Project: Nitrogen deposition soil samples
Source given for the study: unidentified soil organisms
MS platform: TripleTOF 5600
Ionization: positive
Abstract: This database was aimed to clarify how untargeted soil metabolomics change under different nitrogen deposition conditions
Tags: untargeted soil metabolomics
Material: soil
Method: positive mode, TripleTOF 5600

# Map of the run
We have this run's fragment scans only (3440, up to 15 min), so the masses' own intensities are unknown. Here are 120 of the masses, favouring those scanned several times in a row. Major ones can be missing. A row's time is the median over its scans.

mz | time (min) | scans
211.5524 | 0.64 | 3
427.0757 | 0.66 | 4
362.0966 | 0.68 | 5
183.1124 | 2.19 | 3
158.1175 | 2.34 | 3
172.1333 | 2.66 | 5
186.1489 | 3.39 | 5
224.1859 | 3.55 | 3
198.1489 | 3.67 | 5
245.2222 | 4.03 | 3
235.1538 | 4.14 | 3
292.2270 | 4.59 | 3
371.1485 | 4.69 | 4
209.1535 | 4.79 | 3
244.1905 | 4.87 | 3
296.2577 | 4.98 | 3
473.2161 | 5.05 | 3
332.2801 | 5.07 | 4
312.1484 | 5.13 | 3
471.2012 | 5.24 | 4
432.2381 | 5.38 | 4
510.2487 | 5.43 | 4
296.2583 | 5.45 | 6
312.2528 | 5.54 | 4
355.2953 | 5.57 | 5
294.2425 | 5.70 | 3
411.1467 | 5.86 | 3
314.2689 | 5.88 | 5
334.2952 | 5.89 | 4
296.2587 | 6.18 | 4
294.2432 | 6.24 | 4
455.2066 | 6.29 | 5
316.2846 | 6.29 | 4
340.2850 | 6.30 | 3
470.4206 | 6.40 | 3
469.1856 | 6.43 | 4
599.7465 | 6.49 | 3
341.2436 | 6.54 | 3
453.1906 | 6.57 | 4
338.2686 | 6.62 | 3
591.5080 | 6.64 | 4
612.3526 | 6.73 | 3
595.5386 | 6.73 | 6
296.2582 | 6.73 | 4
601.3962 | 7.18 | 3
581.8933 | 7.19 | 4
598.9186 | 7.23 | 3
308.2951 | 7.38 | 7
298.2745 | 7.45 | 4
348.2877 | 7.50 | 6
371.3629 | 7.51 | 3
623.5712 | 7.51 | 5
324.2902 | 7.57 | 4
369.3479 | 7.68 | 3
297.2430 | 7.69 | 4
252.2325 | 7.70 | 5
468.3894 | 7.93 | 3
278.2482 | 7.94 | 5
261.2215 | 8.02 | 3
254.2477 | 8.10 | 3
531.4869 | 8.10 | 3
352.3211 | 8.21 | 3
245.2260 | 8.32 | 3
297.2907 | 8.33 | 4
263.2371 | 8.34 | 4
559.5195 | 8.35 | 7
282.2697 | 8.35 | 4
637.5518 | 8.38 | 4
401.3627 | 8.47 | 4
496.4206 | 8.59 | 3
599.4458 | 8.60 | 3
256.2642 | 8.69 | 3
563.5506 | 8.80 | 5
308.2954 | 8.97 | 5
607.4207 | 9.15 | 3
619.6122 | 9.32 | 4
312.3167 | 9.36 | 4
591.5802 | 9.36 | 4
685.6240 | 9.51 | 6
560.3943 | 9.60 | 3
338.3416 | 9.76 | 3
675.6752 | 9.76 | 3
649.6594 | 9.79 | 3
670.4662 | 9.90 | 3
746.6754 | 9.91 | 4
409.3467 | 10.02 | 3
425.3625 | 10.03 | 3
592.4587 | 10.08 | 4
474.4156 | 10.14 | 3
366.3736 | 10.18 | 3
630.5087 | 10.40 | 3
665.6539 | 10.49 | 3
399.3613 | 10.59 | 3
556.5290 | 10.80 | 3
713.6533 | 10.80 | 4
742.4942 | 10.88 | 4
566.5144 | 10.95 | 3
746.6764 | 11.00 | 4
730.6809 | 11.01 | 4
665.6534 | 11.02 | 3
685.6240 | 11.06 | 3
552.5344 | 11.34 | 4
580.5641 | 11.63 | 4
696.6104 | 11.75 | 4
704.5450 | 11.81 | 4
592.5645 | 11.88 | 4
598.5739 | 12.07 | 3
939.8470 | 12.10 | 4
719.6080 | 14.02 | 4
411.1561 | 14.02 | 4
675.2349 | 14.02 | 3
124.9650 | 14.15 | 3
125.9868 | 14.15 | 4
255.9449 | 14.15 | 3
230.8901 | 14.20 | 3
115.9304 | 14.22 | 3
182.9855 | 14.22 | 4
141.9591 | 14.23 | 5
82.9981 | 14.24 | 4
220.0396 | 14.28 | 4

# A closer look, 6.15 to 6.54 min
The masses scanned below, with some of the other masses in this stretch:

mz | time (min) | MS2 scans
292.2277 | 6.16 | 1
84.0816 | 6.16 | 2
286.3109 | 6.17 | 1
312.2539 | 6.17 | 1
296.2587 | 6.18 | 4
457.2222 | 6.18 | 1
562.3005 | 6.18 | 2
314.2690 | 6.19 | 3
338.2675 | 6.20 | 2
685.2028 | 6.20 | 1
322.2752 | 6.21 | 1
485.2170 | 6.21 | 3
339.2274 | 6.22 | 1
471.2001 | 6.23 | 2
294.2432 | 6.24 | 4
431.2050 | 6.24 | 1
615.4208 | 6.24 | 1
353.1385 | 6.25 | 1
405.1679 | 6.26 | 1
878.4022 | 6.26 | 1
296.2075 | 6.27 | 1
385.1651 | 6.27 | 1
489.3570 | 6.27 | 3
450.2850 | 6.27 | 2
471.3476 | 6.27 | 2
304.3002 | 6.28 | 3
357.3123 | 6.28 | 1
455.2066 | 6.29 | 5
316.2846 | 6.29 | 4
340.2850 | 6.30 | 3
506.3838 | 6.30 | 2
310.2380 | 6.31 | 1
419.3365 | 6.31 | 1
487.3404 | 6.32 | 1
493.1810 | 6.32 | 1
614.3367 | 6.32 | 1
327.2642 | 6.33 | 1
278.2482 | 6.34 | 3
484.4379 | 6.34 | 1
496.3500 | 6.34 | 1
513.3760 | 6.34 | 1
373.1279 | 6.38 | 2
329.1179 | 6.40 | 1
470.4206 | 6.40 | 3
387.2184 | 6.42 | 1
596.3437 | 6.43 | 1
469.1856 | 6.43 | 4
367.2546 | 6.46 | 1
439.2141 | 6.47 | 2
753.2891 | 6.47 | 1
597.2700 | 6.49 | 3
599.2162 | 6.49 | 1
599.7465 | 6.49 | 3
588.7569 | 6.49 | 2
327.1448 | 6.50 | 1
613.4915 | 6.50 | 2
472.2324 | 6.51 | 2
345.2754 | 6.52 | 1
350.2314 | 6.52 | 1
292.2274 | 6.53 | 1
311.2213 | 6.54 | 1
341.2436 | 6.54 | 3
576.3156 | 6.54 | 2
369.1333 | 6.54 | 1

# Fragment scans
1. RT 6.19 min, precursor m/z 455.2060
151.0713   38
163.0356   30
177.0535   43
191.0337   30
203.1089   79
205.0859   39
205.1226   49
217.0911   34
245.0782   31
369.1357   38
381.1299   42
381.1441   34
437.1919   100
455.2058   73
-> Ion formula probably C26H31O7+.

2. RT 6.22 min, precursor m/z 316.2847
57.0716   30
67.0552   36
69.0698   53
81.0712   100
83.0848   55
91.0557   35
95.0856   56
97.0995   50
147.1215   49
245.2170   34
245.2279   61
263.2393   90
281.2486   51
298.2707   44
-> The ion is C18H38NO3+. Likely class: Fatty Acyls.
Assigned peaks:
281.2486 C18H33O2+ (H2O + NH3 lost)
263.2393 C18H31O+ (2 H2O + NH3 lost)
245.2279 C18H29+
95.0856 C7H11+
91.0557 C7H7+
83.0848 C6H11+
81.0712 C6H9+
69.0698 C5H9+
67.0552 C5H7+

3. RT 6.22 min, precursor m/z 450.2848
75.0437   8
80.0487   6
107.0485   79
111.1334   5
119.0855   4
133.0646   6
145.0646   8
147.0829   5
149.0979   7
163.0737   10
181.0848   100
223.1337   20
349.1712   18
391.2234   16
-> Ion C25H40NO6+, likely [M+NH4]+ of C25H36O6; structure open. Likely class: Benzene and substituted derivatives.
Possible structures for C25H36O6 [M+NH4]+ (probability):
CC(C)OCC(O)COc1ccc(Cc2ccc(OCC(O)COC(C)C)cc2)cc1 (in silico) 0.20
none of these 0.80
Assigned peaks:
223.1337 C13H19O3+
181.0848 C10H13O3+
145.0646 C10H9O+
133.0646 C9H9O+
119.0855 C9H11+
107.0485 C7H7O+
75.0437 C3H7O2+

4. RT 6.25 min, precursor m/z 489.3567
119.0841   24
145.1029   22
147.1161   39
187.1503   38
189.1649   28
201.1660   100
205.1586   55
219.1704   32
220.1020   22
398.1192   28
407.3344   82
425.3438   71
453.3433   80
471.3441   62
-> The ion is C30H49O5+. This scan alone may not settle the call.

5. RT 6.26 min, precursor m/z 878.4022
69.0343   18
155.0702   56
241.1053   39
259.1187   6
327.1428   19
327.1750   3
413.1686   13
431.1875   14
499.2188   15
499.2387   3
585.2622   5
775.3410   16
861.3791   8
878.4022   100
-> Ion formula probably C40H64NO20+.
Assigned peaks:
878.4022 precursor
861.3791 C40H61O20+ (NH3 lost)
775.3410 C36H55O18+
585.2622 C21H45O18+
499.2387 C21H39O13+
499.2188 C24H35O11+
327.1750 C24H23O+
327.1428 C16H23O7+
259.1187 C12H19O6+
241.1053 C12H17O5+
155.0702 C8H11O3+
69.0343 C4H5O+

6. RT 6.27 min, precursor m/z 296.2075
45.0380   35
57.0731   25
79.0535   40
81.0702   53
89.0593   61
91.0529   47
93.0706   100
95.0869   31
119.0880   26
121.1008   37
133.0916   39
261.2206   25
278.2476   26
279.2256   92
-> Fragments with one fitting formula: 95.0869 C7H11+, 93.0706 C7H9+, 89.0593 C4H9O2+, 81.0702 C6H9+. Formula: undetermined. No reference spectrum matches.

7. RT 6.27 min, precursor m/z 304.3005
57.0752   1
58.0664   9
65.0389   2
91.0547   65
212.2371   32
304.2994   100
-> Benzododecinium, CCCCCCCCCCCC[N+](C)(C)Cc1ccccc1 or a close isomer (C21H38N, [M]+). Likely class: Benzene and substituted derivatives.
Possible structures for C21H38N [M]+ (probability):
Benzododecinium, CCCCCCCCCCCC[N+](C)(C)Cc1ccccc1 0.48
none of these 0.52
Assigned peaks:
304.2994 precursor
212.2371 C14H30N+ (C7H8 lost)
91.0547 C7H7+
58.0664 C3H8N+

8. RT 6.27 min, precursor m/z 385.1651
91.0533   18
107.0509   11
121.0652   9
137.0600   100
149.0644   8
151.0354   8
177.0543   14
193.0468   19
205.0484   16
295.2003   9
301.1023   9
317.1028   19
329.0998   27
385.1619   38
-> [M+H]+ of C22H24O6; a weak lead is COc1ccc(C2COc3cc(OC)c(CC=C(C)C)c(O)c3C2=O)c(O)c1 or something close to it. Likely class: Isoflavonoids.
Assigned peaks:
385.1619 precursor
329.0998 C18H17O6+ (C4H8 lost)
317.1028 C17H17O6+ (C5H8 lost)
205.0484 C11H9O4+
177.0543 C10H9O3+
137.0600 C8H9O2+
121.0652 C8H9O+
91.0533 C7H7+

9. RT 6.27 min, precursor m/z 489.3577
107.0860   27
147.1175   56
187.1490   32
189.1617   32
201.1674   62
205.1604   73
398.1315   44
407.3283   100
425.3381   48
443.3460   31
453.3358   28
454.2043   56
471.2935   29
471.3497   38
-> Ion C30H49O5+, likely [M+H]+ of C30H48O5; structure open. Likely class: Prenol lipids.
Assigned peaks:
471.3497 C30H47O4+ (H2O lost)
453.3358 C30H45O3+ (2 H2O lost)
425.3381 C29H45O2+ (CH2O2 + H2O lost)
407.3283 C29H43O+
205.1604 C14H21O+
187.1490 C14H19+
147.1175 C11H15+
107.0860 C8H11+

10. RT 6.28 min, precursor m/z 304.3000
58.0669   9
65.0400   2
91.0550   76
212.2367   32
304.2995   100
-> Benzododecinium, CCCCCCCCCCCC[N+](C)(C)Cc1ccccc1 or a close isomer (C21H38N, [M]+). Likely class: Benzene and substituted derivatives.
Possible structures for C21H38N [M]+ (probability):
Benzododecinium, CCCCCCCCCCCC[N+](C)(C)Cc1ccccc1 0.48
none of these 0.52
Assigned peaks:
304.2995 precursor
212.2367 C14H30N+ (C7H8 lost)
91.0550 C7H7+

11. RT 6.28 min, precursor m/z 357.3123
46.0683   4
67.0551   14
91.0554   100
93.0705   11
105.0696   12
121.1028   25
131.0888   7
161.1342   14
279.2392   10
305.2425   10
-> Ion formula probably C20H41N2O3+. This ion alone may not settle the call.
Assigned peaks:
105.0696 C8H9+
93.0705 C7H9+
91.0554 C7H7+
67.0551 C5H7+

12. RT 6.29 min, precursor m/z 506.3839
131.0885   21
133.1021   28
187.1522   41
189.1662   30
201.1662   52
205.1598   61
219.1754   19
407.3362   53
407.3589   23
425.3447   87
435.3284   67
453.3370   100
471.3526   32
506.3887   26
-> Elutes with scan 9, and the two masses fit one molecule, C30H48O5, as [M+H]+ there and [M+NH4]+ here. That would make the ion C30H52NO5+.
Assigned peaks:
506.3887 precursor
453.3370 C30H45O3+ (2 H2O + NH3 lost)
435.3284 C30H43O2+
425.3447 C29H45O2+
219.1754 C15H23O+
205.1598 C14H21O+
133.1021 C10H13+

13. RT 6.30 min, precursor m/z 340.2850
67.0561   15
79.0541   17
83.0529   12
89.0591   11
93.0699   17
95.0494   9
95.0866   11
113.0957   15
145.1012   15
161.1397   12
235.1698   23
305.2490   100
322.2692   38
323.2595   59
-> Ion C20H38NO3+, likely [M+NH4]+ of C20H34O3; structure open.
Possible structures for C20H34O3 [M+NH4]+ (probability):
CCCCCCc1ccc(CCCCCCCCCC(=O)O)o1 (in silico) 0.05
9-(5-hexyl-3-methylfuran-2-yl)nonanoic acid, CCCCCCc1cc(C)c(CCCCCCCCC(=O)O)o1 0.03
9-(5-heptylfuran-2-yl)nonanoic acid, CCCCCCCc1ccc(CCCCCCCCC(=O)O)o1 0.03
none of these 0.89
Assigned peaks:
323.2595 C20H35O3+ (NH3 lost)
305.2490 C20H33O2+ (H2O + NH3 lost)
145.1012 C11H13+
113.0957 C7H13O+
95.0866 C7H11+
95.0494 C6H7O+
93.0699 C7H9+
79.0541 C6H7+

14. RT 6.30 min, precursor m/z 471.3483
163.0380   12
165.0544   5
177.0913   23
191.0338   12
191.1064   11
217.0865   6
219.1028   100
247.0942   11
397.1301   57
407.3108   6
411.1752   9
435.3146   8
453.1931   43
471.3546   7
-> Appears at about the same time as scan 9, and the two masses fit one molecule, C30H48O5, as [M+H]+ there and [M+H-H2O]+ here. That would make the ion C30H47O4+.
Possible structures (probability):
euscaphic acid, CC1CCC2(C(=O)O)CCC3(C)C(=CCC4C5(C)CC(O)C(O)C(C)(C)C5CCC43C)C2C1(C)O as [M+H-H2O]+ 0.14
Goreishic acid I, CC1=C2C3=CCC4C5(C)CC(O)C(O)C(C)(C)C5CCC4(C)C3(C)CCC2(C(=O)O)CCC1C as [M+H]+ 0.07
Camaldulenic acid, CC1(C)CCC2(C(=O)O)CCC3(C)C(=C2C1)C=CC1C2(C)CC(O)C(O)C(C)(C)C2CCC13C as [M+H]+ 0.06
Lup-20(29)-en-28-oic acid, 2,3-dihydroxy-, C=C(C)C1CCC2(C(=O)O)CCC3(C)C(=CCC4C5(C)CC(O)C(O)C(C)(C)C5CCC43C)C12 as [M+H]+ 0.03
none of these 0.70
Assigned peaks:
219.1028 C13H15O3+
217.0865 C13H13O3+
191.1064 C12H15O2+
191.0338 C10H7O4+
177.0913 C11H13O2+
165.0544 C9H9O3+
163.0380 C9H7O3+

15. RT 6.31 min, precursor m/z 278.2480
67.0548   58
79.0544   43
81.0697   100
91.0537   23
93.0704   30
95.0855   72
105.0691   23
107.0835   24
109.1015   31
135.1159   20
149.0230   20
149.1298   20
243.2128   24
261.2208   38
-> The ion is C18H32NO+.
Assigned peaks:
261.2208 C18H29O+ (NH3 lost)
243.2128 C18H27+ (H2O + NH3 lost)
135.1159 C10H15+
109.1015 C8H13+
105.0691 C8H9+
95.0855 C7H11+
93.0704 C7H9+
91.0537 C7H7+
81.0697 C6H9+
79.0544 C6H7+
67.0548 C5H7+

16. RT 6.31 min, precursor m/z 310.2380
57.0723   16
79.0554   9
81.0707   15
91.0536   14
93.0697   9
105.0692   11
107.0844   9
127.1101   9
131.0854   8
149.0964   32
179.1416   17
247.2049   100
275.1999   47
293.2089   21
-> The ion is C18H32NO3+.
Assigned peaks:
293.2089 C18H29O3+ (NH3 lost)
275.1999 C18H27O2+ (H2O + NH3 lost)
247.2049 C17H27O+ (CH5NO2 lost)
179.1416 C12H19O+
149.0964 C10H13O+
131.0854 C10H11+
107.0844 C8H11+
105.0692 C8H9+
93.0697 C7H9+
91.0536 C7H7+
81.0707 C6H9+
79.0554 C6H7+

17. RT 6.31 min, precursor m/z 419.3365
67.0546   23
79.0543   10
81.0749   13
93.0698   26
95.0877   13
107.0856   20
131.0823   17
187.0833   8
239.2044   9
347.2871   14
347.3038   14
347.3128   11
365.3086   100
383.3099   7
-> Ion formula probably C23H47O6+.
Assigned peaks:
365.3086 C23H41O3+ (3 H2O lost)
347.3128 C20H43O4+ (C3H4O2 lost)
107.0856 C8H11+
93.0698 C7H9+
79.0543 C6H7+
67.0546 C5H7+

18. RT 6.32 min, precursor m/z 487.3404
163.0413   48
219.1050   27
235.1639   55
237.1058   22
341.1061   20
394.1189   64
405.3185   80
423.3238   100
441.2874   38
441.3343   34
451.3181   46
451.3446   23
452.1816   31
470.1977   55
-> Ion formula probably C30H47O5+.

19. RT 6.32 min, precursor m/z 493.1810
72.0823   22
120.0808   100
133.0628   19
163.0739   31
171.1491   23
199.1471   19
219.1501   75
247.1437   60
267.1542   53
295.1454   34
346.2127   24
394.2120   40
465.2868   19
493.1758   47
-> Fragments with one fitting formula: 120.0808 C8H10N+, 72.0823 C4H10N+. Formula: undetermined. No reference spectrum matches.

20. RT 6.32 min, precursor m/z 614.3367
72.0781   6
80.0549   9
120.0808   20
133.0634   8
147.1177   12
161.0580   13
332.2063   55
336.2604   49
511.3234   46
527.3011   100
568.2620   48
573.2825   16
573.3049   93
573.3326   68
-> Fragments with one fitting formula: 147.1177 C11H15+, 120.0808 C8H10N+. Formula: undetermined. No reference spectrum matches.

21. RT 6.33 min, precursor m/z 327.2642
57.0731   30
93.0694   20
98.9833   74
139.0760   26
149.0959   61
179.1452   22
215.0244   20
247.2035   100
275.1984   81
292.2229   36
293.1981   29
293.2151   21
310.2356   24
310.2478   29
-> Ion formula probably C18H35N2O3+. This ion alone may not settle the call.

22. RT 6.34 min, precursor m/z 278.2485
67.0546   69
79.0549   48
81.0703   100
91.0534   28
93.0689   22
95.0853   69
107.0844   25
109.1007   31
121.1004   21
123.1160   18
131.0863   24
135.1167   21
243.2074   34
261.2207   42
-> The ion is C18H32NO+.
Assigned peaks:
261.2207 C18H29O+ (NH3 lost)
135.1167 C10H15+
131.0863 C10H11+
123.1160 C9H15+
121.1004 C9H13+
109.1007 C8H13+
107.0844 C8H11+
95.0853 C7H11+
93.0689 C7H9+
91.0534 C7H7+
81.0703 C6H9+
79.0549 C6H7+
67.0546 C5H7+

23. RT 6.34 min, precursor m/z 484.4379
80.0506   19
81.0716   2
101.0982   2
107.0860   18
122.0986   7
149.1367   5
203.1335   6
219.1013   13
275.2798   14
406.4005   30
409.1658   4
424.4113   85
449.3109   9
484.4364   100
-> Fragments with one fitting formula: 107.0860 C8H11+, 80.0506 C5H6N+. Formula: undetermined. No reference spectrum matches.

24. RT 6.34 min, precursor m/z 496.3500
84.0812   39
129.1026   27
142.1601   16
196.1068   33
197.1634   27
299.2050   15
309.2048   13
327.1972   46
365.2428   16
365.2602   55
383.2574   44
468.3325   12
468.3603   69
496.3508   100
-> Fragments with one fitting formula: 142.1601 C9H20N+, 84.0812 C5H10N+. Formula: undetermined. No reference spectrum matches.

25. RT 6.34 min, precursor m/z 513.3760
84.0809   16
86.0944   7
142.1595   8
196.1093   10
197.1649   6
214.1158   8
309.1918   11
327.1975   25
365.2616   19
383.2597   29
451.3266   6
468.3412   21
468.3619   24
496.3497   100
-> Ion formula probably C25H49N6O5+.
Assigned peaks:
496.3497 C25H46N5O5+ (NH3 lost)
451.3266 C24H43N4O4+ (CH6N2O lost)
309.1918 C15H25N4O3+
197.1649 C11H21N2O+
196.1093 C9H14N3O2+
142.1595 C9H20N+
84.0809 C5H10N+

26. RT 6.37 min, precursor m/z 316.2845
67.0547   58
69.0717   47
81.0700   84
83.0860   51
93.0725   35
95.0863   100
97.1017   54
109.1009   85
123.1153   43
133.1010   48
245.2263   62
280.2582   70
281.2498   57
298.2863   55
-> Ion formula probably C18H38NO3+.
Possible structures for C18H34O3 [M+NH4]+ (probability):
10-Oxooctadecanoic acid, CCCCCCCCC(=O)CCCCCCCCC(=O)O 0.07
12-Oxooctadecanoic acid, CCCCCCC(=O)CCCCCCCCCCC(=O)O 0.05
none of these 0.88
Assigned peaks:
281.2498 C18H33O2+ (H2O + NH3 lost)
245.2263 C18H29+
133.1010 C10H13+
109.1009 C8H13+
97.1017 C7H13+
95.0863 C7H11+
83.0860 C6H11+
81.0700 C6H9+
67.0547 C5H7+

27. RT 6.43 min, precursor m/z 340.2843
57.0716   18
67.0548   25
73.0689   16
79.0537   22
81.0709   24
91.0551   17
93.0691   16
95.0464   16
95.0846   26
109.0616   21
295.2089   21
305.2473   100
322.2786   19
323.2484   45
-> The ion is C20H38NO3+.
Assigned peaks:
305.2473 C20H33O2+ (H2O + NH3 lost)
95.0846 C7H11+
93.0691 C7H9+
91.0551 C7H7+
81.0709 C6H9+
79.0537 C6H7+
67.0548 C5H7+

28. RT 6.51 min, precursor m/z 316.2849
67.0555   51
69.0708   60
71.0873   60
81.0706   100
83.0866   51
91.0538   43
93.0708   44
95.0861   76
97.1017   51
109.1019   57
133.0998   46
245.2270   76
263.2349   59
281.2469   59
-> The ion is C18H38NO3+.
Assigned peaks:
281.2469 C18H33O2+ (H2O + NH3 lost)
263.2349 C18H31O+ (2 H2O + NH3 lost)
245.2270 C18H29+
133.0998 C10H13+
109.1019 C8H13+
97.1017 C7H13+
95.0861 C7H11+
93.0708 C7H9+
91.0538 C7H7+
83.0866 C6H11+
81.0706 C6H9+
69.0708 C5H9+
67.0555 C5H7+

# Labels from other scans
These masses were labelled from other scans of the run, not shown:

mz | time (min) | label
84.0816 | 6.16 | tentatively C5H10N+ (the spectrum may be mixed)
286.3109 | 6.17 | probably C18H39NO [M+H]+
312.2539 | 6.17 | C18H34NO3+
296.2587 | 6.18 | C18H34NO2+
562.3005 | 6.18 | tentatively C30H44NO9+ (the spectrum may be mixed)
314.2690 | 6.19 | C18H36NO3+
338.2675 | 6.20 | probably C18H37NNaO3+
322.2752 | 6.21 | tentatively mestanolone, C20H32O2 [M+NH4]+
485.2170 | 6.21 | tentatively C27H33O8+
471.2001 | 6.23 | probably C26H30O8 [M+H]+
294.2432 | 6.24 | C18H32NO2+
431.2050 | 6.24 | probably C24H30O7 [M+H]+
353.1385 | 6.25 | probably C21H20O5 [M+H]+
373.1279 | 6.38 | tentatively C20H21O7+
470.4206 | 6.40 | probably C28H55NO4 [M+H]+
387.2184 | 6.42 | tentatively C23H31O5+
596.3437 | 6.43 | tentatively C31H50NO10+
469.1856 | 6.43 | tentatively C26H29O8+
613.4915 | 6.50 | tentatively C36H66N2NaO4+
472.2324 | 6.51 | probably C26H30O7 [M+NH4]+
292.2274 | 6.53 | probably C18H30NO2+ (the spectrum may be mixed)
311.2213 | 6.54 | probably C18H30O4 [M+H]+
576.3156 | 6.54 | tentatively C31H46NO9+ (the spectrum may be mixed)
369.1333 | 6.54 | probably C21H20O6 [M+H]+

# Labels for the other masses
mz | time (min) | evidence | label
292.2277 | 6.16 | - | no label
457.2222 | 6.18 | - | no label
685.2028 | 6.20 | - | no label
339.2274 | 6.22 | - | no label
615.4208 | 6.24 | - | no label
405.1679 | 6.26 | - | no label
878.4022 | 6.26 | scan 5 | tentatively C40H64NO20+
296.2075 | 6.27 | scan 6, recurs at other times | no label (perhaps background, or a peak's tail)
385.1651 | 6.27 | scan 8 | tentatively COc1ccc(C2COc3cc(OC)c(CC=C(C)C)c(O)c3C2=O)c(O)c1 or an isomer, C22H24O6 [M+H]+
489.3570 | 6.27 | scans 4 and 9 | probably C30H48O5 [M+H]+
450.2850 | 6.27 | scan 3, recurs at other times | probably C25H36O6 [M+NH4]+ (perhaps background, or a peak's tail)
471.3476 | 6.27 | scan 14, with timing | probably [M+H-H2O]+ of the molecule that gives 489.3570 (C30H48O5)
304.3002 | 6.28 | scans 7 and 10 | Benzododecinium or an isomer, C21H38N [M]+, usually a lab contaminant
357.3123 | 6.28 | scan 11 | tentatively C20H41N2O3+
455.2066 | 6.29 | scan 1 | tentatively C26H31O7+
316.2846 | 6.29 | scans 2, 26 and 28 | C18H38NO3+
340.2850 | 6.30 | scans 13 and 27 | probably C20H34O3 [M+NH4]+
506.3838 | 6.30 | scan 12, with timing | probably [M+NH4]+ of the molecule that gives 489.3570 (C30H48O5)
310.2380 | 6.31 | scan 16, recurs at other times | C18H32NO3+ (perhaps background, or a peak's tail)
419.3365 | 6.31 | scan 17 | tentatively C23H47O6+
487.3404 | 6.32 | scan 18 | tentatively C30H47O5+
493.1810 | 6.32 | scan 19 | no label
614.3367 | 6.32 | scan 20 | no label
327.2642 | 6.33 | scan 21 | tentatively C18H35N2O3+
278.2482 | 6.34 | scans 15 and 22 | C18H32NO+
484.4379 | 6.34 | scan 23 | no label
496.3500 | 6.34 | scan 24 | no label
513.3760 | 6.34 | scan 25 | tentatively C25H49N6O5+
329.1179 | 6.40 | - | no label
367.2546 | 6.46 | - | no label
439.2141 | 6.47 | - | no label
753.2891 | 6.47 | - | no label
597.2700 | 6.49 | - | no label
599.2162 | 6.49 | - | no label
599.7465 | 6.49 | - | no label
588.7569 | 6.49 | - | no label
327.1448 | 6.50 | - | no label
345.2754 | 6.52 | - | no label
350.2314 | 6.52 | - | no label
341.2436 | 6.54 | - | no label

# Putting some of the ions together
- At 6.27 min, 3 masses probably come from one molecule, C30H48O5: 489.3570 [M+H]+, 506.3838 [M+NH4]+ and 471.3476 [M+H-H2O]+.